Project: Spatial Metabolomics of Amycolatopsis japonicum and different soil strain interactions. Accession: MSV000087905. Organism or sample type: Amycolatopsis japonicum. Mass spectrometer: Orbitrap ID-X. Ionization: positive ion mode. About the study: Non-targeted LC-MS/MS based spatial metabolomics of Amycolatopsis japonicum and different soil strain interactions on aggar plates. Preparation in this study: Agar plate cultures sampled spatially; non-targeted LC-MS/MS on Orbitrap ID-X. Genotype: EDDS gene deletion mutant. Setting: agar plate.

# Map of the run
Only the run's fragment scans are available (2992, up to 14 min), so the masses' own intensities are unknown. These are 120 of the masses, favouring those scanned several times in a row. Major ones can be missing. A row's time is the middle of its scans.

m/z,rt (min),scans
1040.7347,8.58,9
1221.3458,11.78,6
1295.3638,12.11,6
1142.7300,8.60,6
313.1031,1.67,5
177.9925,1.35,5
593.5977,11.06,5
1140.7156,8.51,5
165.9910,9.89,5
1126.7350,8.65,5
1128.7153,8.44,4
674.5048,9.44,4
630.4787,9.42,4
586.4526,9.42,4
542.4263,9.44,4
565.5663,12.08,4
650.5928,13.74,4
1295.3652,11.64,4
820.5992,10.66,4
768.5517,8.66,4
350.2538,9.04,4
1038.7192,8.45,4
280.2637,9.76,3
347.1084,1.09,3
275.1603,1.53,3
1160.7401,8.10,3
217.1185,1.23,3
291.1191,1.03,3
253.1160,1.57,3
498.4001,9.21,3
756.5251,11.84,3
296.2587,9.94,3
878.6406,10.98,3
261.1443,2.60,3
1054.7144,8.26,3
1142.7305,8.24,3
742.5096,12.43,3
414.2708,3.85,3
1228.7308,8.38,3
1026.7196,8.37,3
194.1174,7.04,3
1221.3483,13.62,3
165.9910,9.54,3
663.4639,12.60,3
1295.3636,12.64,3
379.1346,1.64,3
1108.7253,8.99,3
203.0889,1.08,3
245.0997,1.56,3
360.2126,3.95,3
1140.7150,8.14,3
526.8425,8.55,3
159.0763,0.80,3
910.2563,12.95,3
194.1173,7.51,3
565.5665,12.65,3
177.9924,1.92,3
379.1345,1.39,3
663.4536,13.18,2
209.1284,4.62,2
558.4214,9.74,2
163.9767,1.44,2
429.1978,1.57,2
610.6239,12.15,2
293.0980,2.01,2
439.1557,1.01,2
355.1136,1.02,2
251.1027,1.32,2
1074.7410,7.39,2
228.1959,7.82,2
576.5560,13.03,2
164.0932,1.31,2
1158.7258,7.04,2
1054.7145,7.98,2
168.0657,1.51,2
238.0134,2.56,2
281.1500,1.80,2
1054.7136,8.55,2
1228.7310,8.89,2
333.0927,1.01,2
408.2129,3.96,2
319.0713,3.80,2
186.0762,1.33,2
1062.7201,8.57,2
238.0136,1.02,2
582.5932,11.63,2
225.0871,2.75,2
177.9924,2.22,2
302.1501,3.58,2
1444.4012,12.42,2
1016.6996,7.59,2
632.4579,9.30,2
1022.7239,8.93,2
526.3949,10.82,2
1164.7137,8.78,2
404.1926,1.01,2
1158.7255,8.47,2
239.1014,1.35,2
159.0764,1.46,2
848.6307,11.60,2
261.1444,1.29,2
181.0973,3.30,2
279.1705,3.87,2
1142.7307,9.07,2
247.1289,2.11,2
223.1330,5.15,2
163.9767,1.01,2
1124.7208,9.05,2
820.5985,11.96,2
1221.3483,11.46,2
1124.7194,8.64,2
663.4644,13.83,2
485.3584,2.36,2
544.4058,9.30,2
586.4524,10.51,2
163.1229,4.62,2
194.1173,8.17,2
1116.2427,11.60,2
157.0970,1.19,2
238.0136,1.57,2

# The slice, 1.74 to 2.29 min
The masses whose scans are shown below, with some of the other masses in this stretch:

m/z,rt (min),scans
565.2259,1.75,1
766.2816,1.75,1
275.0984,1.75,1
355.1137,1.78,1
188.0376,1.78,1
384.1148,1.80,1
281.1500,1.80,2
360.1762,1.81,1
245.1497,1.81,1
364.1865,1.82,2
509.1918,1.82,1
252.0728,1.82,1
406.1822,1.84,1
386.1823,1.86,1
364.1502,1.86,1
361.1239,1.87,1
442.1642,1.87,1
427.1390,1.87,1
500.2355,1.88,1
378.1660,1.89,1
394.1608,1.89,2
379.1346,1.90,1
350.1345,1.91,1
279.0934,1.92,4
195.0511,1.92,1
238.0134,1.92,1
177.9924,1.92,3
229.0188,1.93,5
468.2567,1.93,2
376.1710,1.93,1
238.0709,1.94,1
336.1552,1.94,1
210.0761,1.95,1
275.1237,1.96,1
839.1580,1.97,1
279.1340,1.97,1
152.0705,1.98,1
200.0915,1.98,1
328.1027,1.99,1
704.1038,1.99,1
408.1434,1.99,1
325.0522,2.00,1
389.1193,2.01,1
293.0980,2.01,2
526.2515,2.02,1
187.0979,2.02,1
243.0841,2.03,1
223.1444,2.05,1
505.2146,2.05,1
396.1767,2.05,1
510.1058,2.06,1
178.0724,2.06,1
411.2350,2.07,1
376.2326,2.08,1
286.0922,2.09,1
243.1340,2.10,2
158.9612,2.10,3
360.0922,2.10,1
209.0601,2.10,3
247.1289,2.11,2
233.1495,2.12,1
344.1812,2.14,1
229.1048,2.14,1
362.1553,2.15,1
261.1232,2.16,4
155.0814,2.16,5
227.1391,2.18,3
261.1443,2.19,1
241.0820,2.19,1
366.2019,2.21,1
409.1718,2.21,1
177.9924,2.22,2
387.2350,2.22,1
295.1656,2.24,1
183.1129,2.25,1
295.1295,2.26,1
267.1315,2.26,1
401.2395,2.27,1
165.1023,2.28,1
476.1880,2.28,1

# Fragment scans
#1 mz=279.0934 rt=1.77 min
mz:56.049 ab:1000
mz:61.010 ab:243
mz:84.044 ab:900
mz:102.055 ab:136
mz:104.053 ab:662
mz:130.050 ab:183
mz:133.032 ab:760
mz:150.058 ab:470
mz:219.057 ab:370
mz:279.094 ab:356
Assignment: Composition C18H16OP+; not identified further. This scan alone may not settle the call. Much of the strong signal is not assigned to this ion.

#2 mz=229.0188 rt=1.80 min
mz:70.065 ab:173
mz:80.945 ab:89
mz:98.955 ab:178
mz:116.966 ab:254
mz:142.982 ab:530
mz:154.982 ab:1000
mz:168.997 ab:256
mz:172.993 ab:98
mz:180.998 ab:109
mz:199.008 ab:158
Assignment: Precursor loses CH2O to 199.008, C2H4O2 to 168.997. Formula: undetermined. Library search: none.

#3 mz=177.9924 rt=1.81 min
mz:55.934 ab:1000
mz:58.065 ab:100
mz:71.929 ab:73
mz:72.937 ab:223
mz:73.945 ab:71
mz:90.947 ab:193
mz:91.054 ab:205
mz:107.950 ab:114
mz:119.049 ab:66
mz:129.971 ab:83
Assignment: Likely inorganic or metal-containing ion.

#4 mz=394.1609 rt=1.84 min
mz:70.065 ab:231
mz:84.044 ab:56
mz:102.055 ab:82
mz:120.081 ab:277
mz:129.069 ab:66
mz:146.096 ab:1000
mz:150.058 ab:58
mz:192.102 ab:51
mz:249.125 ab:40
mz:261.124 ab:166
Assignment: Tentative composition C18H24N3O7+.
Annotated peaks:
  m/z 192.102 C11H14NO2+
  m/z 146.096 C10H12N+
  m/z 129.069 C10H9+
  m/z 120.081 C8H10N+
  m/z 102.055 C4H8NO2+
  m/z 84.044 C4H6NO+
  m/z 70.065 C4H8N+

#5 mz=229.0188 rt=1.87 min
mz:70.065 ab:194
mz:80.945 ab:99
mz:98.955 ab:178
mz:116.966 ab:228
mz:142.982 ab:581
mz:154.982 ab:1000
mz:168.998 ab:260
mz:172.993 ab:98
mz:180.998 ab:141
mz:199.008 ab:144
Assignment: Precursor loses CH2O to 199.008, C2H4O2 to 168.998. Formula: undetermined. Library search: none.

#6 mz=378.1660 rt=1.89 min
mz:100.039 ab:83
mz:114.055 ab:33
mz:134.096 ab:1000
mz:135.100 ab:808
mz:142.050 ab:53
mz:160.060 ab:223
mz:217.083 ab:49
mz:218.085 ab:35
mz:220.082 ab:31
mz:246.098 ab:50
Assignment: Tentatively imidaprilat, CC(NC(CCc1ccccc1)C(=O)O)C(=O)N1C(=O)N(C)CC1C(=O)O or a related isomer (C18H23N3O6, [M+H]+). Class: Carboxylic acids and derivatives.
Annotated peaks:
  m/z 160.060 C6H10NO4+
  m/z 142.050 C6H8NO3+
  m/z 134.096 C9H12N+
  m/z 100.039 C4H6NO2+

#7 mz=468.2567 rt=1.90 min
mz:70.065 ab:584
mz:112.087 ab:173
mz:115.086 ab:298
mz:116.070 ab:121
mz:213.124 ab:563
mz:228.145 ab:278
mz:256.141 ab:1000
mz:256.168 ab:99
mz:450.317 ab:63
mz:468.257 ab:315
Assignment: C20H34N7O6+; most likely C20H33N7O6 as [M+H]+. No structure assigned.
Annotated peaks:
  m/z 468.257 C20H34N7O6+ precursor
  m/z 256.141 C10H18N5O3+
  m/z 228.145 C9H18N5O2+
  m/z 213.124 C10H17N2O3+
  m/z 116.070 C5H10NO2+
  m/z 115.086 C5H11N2O+
  m/z 112.087 C5H10N3+
  m/z 70.065 C4H8N+

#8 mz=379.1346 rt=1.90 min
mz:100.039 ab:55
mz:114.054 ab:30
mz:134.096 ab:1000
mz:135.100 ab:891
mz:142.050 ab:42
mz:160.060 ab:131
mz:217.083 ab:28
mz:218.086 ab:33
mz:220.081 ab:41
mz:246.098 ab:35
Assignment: C14H23N2O10+; most likely C14H22N2O10 as [M+H]+. No structure assigned. This scan alone may not settle the call.
Annotated peaks:
  m/z 220.081 C8H14NO6+
  m/z 160.060 C6H10NO4+
  m/z 142.050 C6H8NO3+
  m/z 134.096 C9H12N+
  m/z 100.039 C4H6NO2+

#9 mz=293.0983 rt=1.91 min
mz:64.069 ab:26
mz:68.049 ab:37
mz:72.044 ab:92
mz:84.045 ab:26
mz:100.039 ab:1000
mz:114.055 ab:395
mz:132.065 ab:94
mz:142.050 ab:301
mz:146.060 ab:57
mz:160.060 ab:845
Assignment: Level 2: EDDS | C10H16N2O8 | [M+H]+ | O=C(O)CC(NCCNC(CC(=O)O)C(=O)O)C(=O)O.
Annotated peaks:
  m/z 160.060 C6H10NO4+ (*CCNC(CC(=O)O)C(=O)O)
  m/z 142.050 C6H8NO3+
  m/z 132.065 C5H10NO3+
  m/z 114.055 C5H8NO2+
  m/z 100.039 C4H6NO2+
  m/z 72.044 C3H6NO+
  m/z 68.049 C4H6N+

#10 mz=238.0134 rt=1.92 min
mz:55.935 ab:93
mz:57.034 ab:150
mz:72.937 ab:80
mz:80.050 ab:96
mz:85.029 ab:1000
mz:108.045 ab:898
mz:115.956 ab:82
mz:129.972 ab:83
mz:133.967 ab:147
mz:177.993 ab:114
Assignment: By mass alone: 85.029 C4H5O2+, 57.034 C3H5O+. Formula: undetermined. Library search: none.

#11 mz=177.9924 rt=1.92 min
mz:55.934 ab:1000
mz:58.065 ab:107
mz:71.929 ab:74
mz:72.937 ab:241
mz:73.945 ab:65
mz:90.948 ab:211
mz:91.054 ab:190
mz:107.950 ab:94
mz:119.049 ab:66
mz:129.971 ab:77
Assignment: Likely inorganic or metal-containing ion.

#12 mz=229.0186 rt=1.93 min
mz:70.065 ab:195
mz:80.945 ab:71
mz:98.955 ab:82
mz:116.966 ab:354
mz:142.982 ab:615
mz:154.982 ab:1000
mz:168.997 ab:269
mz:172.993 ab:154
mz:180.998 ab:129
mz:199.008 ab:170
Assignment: Precursor loses CH2O to 199.008, C2H4O2 to 168.997. Formula: undetermined. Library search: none.

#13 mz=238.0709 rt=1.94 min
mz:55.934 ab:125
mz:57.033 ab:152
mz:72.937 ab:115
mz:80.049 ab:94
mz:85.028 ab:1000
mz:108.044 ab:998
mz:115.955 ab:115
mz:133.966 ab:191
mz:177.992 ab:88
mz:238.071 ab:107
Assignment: Composition C11H12NO5+; not identified further. This scan alone may not settle the call.
Annotated peaks:
  m/z 238.071 C11H12NO5+ precursor
  m/z 108.044 C6H6NO+
  m/z 85.028 C4H5O2+
  m/z 80.049 C5H6N+
  m/z 57.033 C3H5O+

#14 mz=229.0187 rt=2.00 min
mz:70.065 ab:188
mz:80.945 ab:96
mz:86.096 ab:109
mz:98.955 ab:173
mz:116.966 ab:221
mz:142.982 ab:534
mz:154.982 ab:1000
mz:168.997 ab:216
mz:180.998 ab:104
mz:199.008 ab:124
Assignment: Precursor loses CH2O to 199.008, C2H4O2 to 168.997. Formula: undetermined. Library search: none.

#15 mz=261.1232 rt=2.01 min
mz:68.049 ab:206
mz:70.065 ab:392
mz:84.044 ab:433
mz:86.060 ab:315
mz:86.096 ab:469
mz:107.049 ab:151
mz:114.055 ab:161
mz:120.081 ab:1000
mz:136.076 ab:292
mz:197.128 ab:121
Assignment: C14H17N2O3+; most likely C14H16N2O3 as [M+H]+. No structure assigned.
Annotated peaks:
  m/z 136.076 C8H10NO+
  m/z 120.081 C8H10N+
  m/z 114.055 C5H8NO2+
  m/z 107.049 C7H7O+
  m/z 86.096 C5H12N+
  m/z 86.060 C4H8NO+
  m/z 84.044 C4H6NO+
  m/z 70.065 C4H8N+
  m/z 68.049 C4H6N+
Possible structures for C14H16N2O3 [M+H]+ (probability):
  cyclo(Phe-4-Hyp), O=C1C(Cc2ccccc2)N=C(O)C2CC(O)CN12: 0.28
  cyclo(tyrosyl-prolyl), O=C1NC(Cc2ccc(O)cc2)C(=O)N2CCCC12: 0.25
  cyclo(-L-Phe-D-6-Hyp), O=C1C(Cc2ccccc2)N=C(O)C2(O)CCCN12: 0.12
  not listed: 0.35

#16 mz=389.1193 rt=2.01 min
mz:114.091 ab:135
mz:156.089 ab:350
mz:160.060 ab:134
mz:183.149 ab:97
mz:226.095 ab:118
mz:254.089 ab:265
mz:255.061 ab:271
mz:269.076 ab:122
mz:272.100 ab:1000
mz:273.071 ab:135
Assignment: Tentative composition C15H21N2O10+.
Annotated peaks:
  m/z 273.071 C10H13N2O7+
  m/z 272.100 C11H16N2O6+•
  m/z 269.076 C11H13N2O6+
  m/z 255.061 C10H11N2O6+
  m/z 254.089 C11H14N2O5+•
  m/z 226.095 C10H14N2O4+•
  m/z 160.060 C6H10NO4+
  m/z 114.091 C6H12NO+

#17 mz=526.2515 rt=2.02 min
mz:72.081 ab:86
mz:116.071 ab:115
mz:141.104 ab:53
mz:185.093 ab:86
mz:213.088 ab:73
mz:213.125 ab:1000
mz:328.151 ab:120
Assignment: By mass alone: 116.071 C5H10NO2+, 72.081 C4H10N+. Formula: undetermined. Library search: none.

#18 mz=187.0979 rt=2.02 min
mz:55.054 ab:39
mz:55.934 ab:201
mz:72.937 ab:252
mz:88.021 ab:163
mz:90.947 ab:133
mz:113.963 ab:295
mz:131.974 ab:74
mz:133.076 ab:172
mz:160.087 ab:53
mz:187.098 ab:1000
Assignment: Precursor loses HCN to 160.087. By mass alone: 133.076 C8H9N2+, 55.054 C4H7+. Formula: undetermined. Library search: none.

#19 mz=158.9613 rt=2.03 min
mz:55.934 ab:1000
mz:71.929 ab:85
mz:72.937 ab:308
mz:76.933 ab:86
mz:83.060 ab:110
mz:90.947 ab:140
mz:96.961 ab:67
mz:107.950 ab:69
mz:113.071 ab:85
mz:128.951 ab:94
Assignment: Likely salt cluster ion.

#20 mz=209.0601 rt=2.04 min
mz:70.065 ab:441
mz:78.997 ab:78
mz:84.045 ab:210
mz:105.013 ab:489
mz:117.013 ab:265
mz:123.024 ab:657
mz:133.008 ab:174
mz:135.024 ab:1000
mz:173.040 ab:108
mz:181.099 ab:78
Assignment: By mass alone: 84.045 C4H6NO+, 70.065 C4H8N+. Formula: undetermined. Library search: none.

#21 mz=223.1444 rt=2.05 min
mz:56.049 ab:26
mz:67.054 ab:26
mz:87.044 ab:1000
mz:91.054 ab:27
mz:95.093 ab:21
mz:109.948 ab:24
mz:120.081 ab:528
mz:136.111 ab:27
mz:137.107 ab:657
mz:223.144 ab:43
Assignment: Tentative composition C12H19N2O2+.
Annotated peaks:
  m/z 223.144 C12H19N2O2+ precursor
  m/z 137.107 C8H13N2+ (loss of C4H6O2)
  m/z 120.081 C8H10N+
  m/z 87.044 C4H7O2+

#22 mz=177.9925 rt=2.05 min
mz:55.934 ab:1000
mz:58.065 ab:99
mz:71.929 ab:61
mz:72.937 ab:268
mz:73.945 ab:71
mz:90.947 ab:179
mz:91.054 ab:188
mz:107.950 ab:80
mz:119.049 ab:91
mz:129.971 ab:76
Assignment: Likely inorganic or metal-containing ion.

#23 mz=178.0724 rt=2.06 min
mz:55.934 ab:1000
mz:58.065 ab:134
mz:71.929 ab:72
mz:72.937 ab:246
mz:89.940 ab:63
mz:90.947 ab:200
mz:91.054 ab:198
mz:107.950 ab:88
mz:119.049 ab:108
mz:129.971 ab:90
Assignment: By mass alone: 58.065 C3H8N+. Formula: undetermined. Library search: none.

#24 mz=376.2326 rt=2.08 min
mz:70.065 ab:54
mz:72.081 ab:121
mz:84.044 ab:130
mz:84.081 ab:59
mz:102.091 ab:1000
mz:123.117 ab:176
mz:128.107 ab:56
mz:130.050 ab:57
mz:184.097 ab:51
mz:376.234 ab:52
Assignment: Tentative formulas, best first: C18H34NO7+, score 0.76. If C18H34NO7+: fragment formulas: 184.097 C9H14NO3+, 123.117 C9H15+. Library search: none.

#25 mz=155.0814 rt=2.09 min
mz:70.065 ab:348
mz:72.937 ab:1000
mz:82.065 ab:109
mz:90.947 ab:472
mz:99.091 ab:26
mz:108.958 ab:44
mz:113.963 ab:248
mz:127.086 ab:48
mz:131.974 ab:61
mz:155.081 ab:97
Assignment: Tentative composition C7H11N2O2+. Much of the strong signal is not assigned to this ion.

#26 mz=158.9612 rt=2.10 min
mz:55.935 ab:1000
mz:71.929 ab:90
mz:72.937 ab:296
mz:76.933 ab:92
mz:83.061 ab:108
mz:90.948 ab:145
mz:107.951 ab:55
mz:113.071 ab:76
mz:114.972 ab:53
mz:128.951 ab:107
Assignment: Likely inorganic or metal-containing ion.

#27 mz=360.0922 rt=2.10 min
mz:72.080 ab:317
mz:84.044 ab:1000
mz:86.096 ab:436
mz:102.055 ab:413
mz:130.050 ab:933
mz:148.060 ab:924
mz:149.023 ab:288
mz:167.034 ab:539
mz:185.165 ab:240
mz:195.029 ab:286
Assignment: Tentative formulas, best first: C14H18NO10+, score 0.89. If C14H18NO10+: fragments: 195.029 C9H7O5+, 167.034 C8H7O4+, 149.023 C8H5O3+, 148.060 C5H10NO4+, 130.050 C5H8NO3+, 102.055 C4H8NO2+, 86.096 C5H12N+, 84.044 C4H6NO+, 72.080 C4H10N+. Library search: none.

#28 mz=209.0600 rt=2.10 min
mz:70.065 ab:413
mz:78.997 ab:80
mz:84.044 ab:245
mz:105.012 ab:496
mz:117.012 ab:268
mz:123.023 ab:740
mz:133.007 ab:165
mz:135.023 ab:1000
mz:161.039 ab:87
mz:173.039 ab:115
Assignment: Precursor loses 2 H2O to 173.039. By mass alone: 84.044 C4H6NO+, 70.065 C4H8N+. Formula: undetermined. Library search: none.

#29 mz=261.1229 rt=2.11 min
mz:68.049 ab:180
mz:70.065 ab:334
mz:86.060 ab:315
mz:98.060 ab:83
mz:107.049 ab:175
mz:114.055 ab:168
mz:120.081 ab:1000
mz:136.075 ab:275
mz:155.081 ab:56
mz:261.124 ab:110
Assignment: C14H17N2O3+; most likely C14H16N2O3 as [M+H]+. No structure assigned.
Annotated peaks:
  m/z 261.124 C14H17N2O3+ precursor
  m/z 155.081 C7H11N2O2+
  m/z 136.075 C8H10NO+
  m/z 120.081 C8H10N+
  m/z 114.055 C5H8NO2+
  m/z 107.049 C7H7O+
  m/z 98.060 C5H8NO+
  m/z 86.060 C4H8NO+
  m/z 70.065 C4H8N+
  m/z 68.049 C4H6N+

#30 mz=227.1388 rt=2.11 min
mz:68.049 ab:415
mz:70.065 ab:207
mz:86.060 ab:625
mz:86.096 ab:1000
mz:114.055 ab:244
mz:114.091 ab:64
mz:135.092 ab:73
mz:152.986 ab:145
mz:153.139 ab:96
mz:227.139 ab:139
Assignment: C11H18N2O3, [M+H]+: cyclo(L-Leu-L-4-Hyp) or an isomer (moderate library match). CC(C)CC1NC(=O)C2CC(O)CN2C1=O.
Annotated peaks:
  m/z 227.139 C11H19N2O3+ precursor
  m/z 153.139 C9H17N2+ (loss of C2H2O3)
  m/z 114.091 C6H12NO+
  m/z 114.055 C5H8NO2+
  m/z 86.096 C5H12N+
  m/z 86.060 C4H8NO+
  m/z 70.065 C4H8N+
  m/z 68.049 C4H6N+

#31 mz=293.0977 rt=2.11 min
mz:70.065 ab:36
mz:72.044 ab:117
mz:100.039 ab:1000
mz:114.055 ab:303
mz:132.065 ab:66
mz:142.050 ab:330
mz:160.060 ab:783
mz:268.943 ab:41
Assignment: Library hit: EDDS; C10H16N2O8; [M+H]+; O=C(O)CC(NCCNC(CC(=O)O)C(=O)O)C(=O)O.
Annotated peaks:
  m/z 160.060 C6H10NO4+ (*CCNC(CC(=O)O)C(=O)O)
  m/z 142.050 C6H8NO3+
  m/z 132.065 C5H10NO3+
  m/z 114.055 C5H8NO2+
  m/z 100.039 C4H6NO2+
  m/z 72.044 C3H6NO+
  m/z 70.065 C4H8N+

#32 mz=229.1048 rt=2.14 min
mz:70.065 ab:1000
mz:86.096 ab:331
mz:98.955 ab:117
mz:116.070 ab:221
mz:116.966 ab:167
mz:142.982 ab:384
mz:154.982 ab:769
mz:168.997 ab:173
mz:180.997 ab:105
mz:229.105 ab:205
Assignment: By mass alone: 86.096 C5H12N+, 70.065 C4H8N+. Formula: undetermined. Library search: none.

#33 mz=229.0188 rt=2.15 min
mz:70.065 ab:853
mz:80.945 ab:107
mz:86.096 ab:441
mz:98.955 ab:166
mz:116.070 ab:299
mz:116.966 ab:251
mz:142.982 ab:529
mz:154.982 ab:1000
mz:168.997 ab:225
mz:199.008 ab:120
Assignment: Precursor loses CH2O to 199.008, C2H4O2 to 168.997. Formula: undetermined. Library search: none.

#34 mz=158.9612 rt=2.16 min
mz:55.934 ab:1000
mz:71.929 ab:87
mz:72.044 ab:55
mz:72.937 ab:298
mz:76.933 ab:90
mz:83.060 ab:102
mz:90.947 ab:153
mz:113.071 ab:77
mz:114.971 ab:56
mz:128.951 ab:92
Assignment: Likely inorganic or metal-containing ion.

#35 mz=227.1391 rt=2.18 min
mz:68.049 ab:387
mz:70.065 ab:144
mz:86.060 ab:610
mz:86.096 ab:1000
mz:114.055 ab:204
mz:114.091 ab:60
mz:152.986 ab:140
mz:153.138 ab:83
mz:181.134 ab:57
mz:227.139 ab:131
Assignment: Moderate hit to cyclo(L-Leu-L-4-Hyp), CC(C)CC1NC(=O)C2CC(O)CN2C1=O; C11H18N2O3 as [M+H]+. The formula is firmer than the structure.
Annotated peaks:
  m/z 227.139 C11H19N2O3+ precursor
  m/z 181.134 C10H17N2O+ (loss of CH2O2)
  m/z 153.138 C9H17N2+ (loss of C2H2O3)
  m/z 114.091 C6H12NO+
  m/z 114.055 C5H8NO2+
  m/z 86.096 C5H12N+
  m/z 86.060 C4H8NO+
  m/z 68.049 C4H6N+

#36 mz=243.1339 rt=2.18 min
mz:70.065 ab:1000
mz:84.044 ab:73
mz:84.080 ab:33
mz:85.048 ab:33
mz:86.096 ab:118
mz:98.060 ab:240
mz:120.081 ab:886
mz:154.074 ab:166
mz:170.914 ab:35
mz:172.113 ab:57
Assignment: Composition C11H19N2O4+; not identified further. Class: Carboxylic acids and derivatives.
Annotated peaks:
  m/z 154.074 C7H10N2O2+•
  m/z 120.081 C8H10N+
  m/z 98.060 C5H8NO+
  m/z 86.096 C5H12N+
  m/z 84.044 C4H6NO+
  m/z 70.065 C4H8N+
Possible structures for C11H18N2O4 [M+H]+ (probability):
  CC(C)C1NC(=O)C(CCC(=O)O)N(C)C1=O (in silico): 0.06
  CC(C)C(O)C1(O)NC(=O)C2CCCN2C1=O: 0.06
  CC(CC1NC(=O)C(C(C)C)NC1=O)C(=O)O (in silico): 0.04
  not listed: 0.84

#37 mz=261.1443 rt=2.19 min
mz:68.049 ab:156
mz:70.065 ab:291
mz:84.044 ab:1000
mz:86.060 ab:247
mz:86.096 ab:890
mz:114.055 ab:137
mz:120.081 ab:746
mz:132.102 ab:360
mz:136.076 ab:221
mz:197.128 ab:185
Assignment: C11H21N2O5+; most likely C11H20N2O5 as [M+H]+. No structure assigned. Class: Carboxylic acids and derivatives.
Annotated peaks:
  m/z 197.128 C10H17N2O2+ (loss of CH2O2 + H2O)
  m/z 136.076 C8H10NO+
  m/z 132.102 C6H14NO2+
  m/z 120.081 C8H10N+
  m/z 114.055 C5H8NO2+
  m/z 86.096 C5H12N+
  m/z 86.060 C4H8NO+
  m/z 84.044 C4H6NO+
  m/z 70.065 C4H8N+
  m/z 68.049 C4H6N+
Possible structures for C11H20N2O5 [M+H]+ (probability):
  Glu-Leu, CC(C)CC(NC(=O)C(N)CCC(=O)O)C(=O)O: 0.28
  glutamylisoleucine, CCC(C)C(NC(=O)C(N)CCC(=O)O)C(=O)O: 0.06
  not listed: 0.66

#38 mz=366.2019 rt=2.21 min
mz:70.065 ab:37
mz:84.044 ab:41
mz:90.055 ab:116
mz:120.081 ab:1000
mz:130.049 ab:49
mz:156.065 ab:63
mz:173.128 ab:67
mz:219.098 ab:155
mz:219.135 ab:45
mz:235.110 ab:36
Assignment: Tentative composition C18H28N3O5+.
Annotated peaks:
  m/z 219.098 C8H15N2O5+
  m/z 173.128 C8H17N2O2+
  m/z 156.065 C7H10NO3+
  m/z 130.049 C5H8NO3+
  m/z 120.081 C8H10N+
  m/z 90.055 C3H8NO2+
  m/z 84.044 C4H6NO+
Possible structures for C18H27N3O5 [M+H]+ (probability):
  Phe-Ile-Ser, CCC(C)C(NC(=O)C(N)Cc1ccccc1)C(=O)NC(CO)C(=O)O: 0.05
  Phe-Thr-Val, CC(C)C(NC(=O)C(NC(=O)C(N)Cc1ccccc1)C(C)O)C(=O)O: 0.04
  Phe-Ser-Ile, CCC(C)C(NC(=O)C(CO)NC(=O)C(N)Cc1ccccc1)C(=O)O: 0.04
  not listed: 0.87

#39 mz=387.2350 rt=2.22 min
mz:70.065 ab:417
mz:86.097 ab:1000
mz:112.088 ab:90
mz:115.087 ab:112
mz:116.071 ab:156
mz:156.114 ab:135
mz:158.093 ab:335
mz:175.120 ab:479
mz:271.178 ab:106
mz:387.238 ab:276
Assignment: Tentative composition C16H31N6O5+. Another ion of the same compound would help confirm this.
Annotated peaks:
  m/z 387.238 C16H31N6O5+ precursor
  m/z 116.071 C5H10NO2+
  m/z 115.087 C5H11N2O+
  m/z 112.088 C5H10N3+
  m/z 86.097 C5H12N+
  m/z 70.065 C4H8N+

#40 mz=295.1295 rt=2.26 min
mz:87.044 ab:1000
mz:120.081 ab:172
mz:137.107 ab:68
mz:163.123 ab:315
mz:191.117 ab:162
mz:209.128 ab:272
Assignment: Precursor loses C3H2O3 to 209.128. Tentative formulas, best first: C14H19N2O5+, score 0.74. If right, neutral C14H18N2O5, [M+H]+. If C14H19N2O5+: assigned ions: 209.128 C11H17N2O2+, 191.117 C11H15N2O+, 163.123 C10H15N2+, 137.107 C8H13N2+, 120.081 C8H10N+, 87.044 C4H7O2+. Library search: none.

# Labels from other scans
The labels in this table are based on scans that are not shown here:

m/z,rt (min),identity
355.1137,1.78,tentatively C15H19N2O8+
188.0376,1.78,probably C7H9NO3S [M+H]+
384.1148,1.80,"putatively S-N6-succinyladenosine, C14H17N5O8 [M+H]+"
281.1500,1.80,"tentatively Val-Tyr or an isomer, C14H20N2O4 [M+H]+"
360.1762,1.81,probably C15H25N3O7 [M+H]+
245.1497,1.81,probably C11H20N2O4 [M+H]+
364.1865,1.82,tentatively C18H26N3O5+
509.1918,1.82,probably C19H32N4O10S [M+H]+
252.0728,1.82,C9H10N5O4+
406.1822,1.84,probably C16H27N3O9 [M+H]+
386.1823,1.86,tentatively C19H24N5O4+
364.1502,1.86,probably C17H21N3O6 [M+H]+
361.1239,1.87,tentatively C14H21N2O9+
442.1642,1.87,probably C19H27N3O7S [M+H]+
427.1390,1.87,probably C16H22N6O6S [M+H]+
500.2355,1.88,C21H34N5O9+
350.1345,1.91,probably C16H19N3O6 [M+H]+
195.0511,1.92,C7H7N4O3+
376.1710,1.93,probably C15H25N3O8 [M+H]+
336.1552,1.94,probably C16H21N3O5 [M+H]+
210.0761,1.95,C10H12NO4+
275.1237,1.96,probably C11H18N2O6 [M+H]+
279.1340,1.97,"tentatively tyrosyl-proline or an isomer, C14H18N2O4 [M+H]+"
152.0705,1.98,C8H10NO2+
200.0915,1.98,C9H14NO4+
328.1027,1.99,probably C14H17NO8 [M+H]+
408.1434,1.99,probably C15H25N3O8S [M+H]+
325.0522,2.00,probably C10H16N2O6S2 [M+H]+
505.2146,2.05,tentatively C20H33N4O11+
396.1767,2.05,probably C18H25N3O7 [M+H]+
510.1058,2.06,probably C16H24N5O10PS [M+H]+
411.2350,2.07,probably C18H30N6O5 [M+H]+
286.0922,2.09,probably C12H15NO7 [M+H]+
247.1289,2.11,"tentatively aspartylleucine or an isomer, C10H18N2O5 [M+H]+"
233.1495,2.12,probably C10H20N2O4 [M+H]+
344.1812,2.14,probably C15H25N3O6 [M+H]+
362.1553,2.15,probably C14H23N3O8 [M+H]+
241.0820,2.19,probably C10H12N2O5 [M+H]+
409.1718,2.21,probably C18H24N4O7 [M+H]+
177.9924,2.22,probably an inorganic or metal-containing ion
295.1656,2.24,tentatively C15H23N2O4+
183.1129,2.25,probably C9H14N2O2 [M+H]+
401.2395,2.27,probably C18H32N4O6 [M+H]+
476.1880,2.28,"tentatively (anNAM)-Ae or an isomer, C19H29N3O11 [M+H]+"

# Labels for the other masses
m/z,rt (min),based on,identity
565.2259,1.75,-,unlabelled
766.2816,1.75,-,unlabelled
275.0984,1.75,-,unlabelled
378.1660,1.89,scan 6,"tentatively imidaprilat or an isomer, C18H23N3O6 [M+H]+"
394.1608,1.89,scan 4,tentatively C18H24N3O7+
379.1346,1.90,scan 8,probably C14H22N2O10 [M+H]+
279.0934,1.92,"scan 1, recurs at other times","probably C18H16OP+ (the spectrum may be mixed) (perhaps background, or a peak's tail)"
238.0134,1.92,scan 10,unlabelled
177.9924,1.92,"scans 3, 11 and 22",probably an inorganic or metal-containing ion
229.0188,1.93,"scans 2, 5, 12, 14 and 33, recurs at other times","unlabelled (perhaps background, or a peak's tail)"
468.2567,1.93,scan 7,probably C20H33N7O6 [M+H]+
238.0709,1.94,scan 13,probably C11H12NO5+
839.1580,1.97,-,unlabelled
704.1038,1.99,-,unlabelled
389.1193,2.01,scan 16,tentatively C15H21N2O10+
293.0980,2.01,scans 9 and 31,"putatively EDDS, C10H16N2O8 [M+H]+"
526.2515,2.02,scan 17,unlabelled
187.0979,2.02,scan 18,unlabelled
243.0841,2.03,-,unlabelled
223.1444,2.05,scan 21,tentatively C12H19N2O2+
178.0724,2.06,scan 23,unlabelled
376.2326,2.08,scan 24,unlabelled
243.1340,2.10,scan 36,C11H19N2O4+
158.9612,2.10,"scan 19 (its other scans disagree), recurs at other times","probably a salt cluster ion (perhaps background, or a peak's tail)"
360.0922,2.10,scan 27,unlabelled
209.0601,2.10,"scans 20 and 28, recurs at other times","unlabelled (perhaps background, or a peak's tail)"
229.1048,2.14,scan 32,unlabelled
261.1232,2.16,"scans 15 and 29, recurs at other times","probably C14H16N2O3 [M+H]+ (perhaps background, or a peak's tail)"
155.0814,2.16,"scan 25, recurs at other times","tentatively C7H11N2O2+ (the spectrum may be mixed) (perhaps background, or a peak's tail)"
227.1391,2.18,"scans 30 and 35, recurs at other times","tentatively cyclo(L-Leu-L-4-Hyp) or an isomer, C11H18N2O3 [M+H]+ (perhaps background, or a peak's tail)"
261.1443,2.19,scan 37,probably C11H20N2O5 [M+H]+
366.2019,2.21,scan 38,tentatively C18H28N3O5+
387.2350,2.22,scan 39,tentatively C16H31N6O5+
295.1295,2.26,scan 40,unlabelled
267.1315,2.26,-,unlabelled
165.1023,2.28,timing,probably [M+H-H2O]+ of the molecule that gives 183.1129 (C9H14N2O2)

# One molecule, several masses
- At 2.25 min, 2 masses probably come from one molecule, C9H14N2O2: 183.1129 [M+H]+ and 165.1023 [M+H-H2O]+.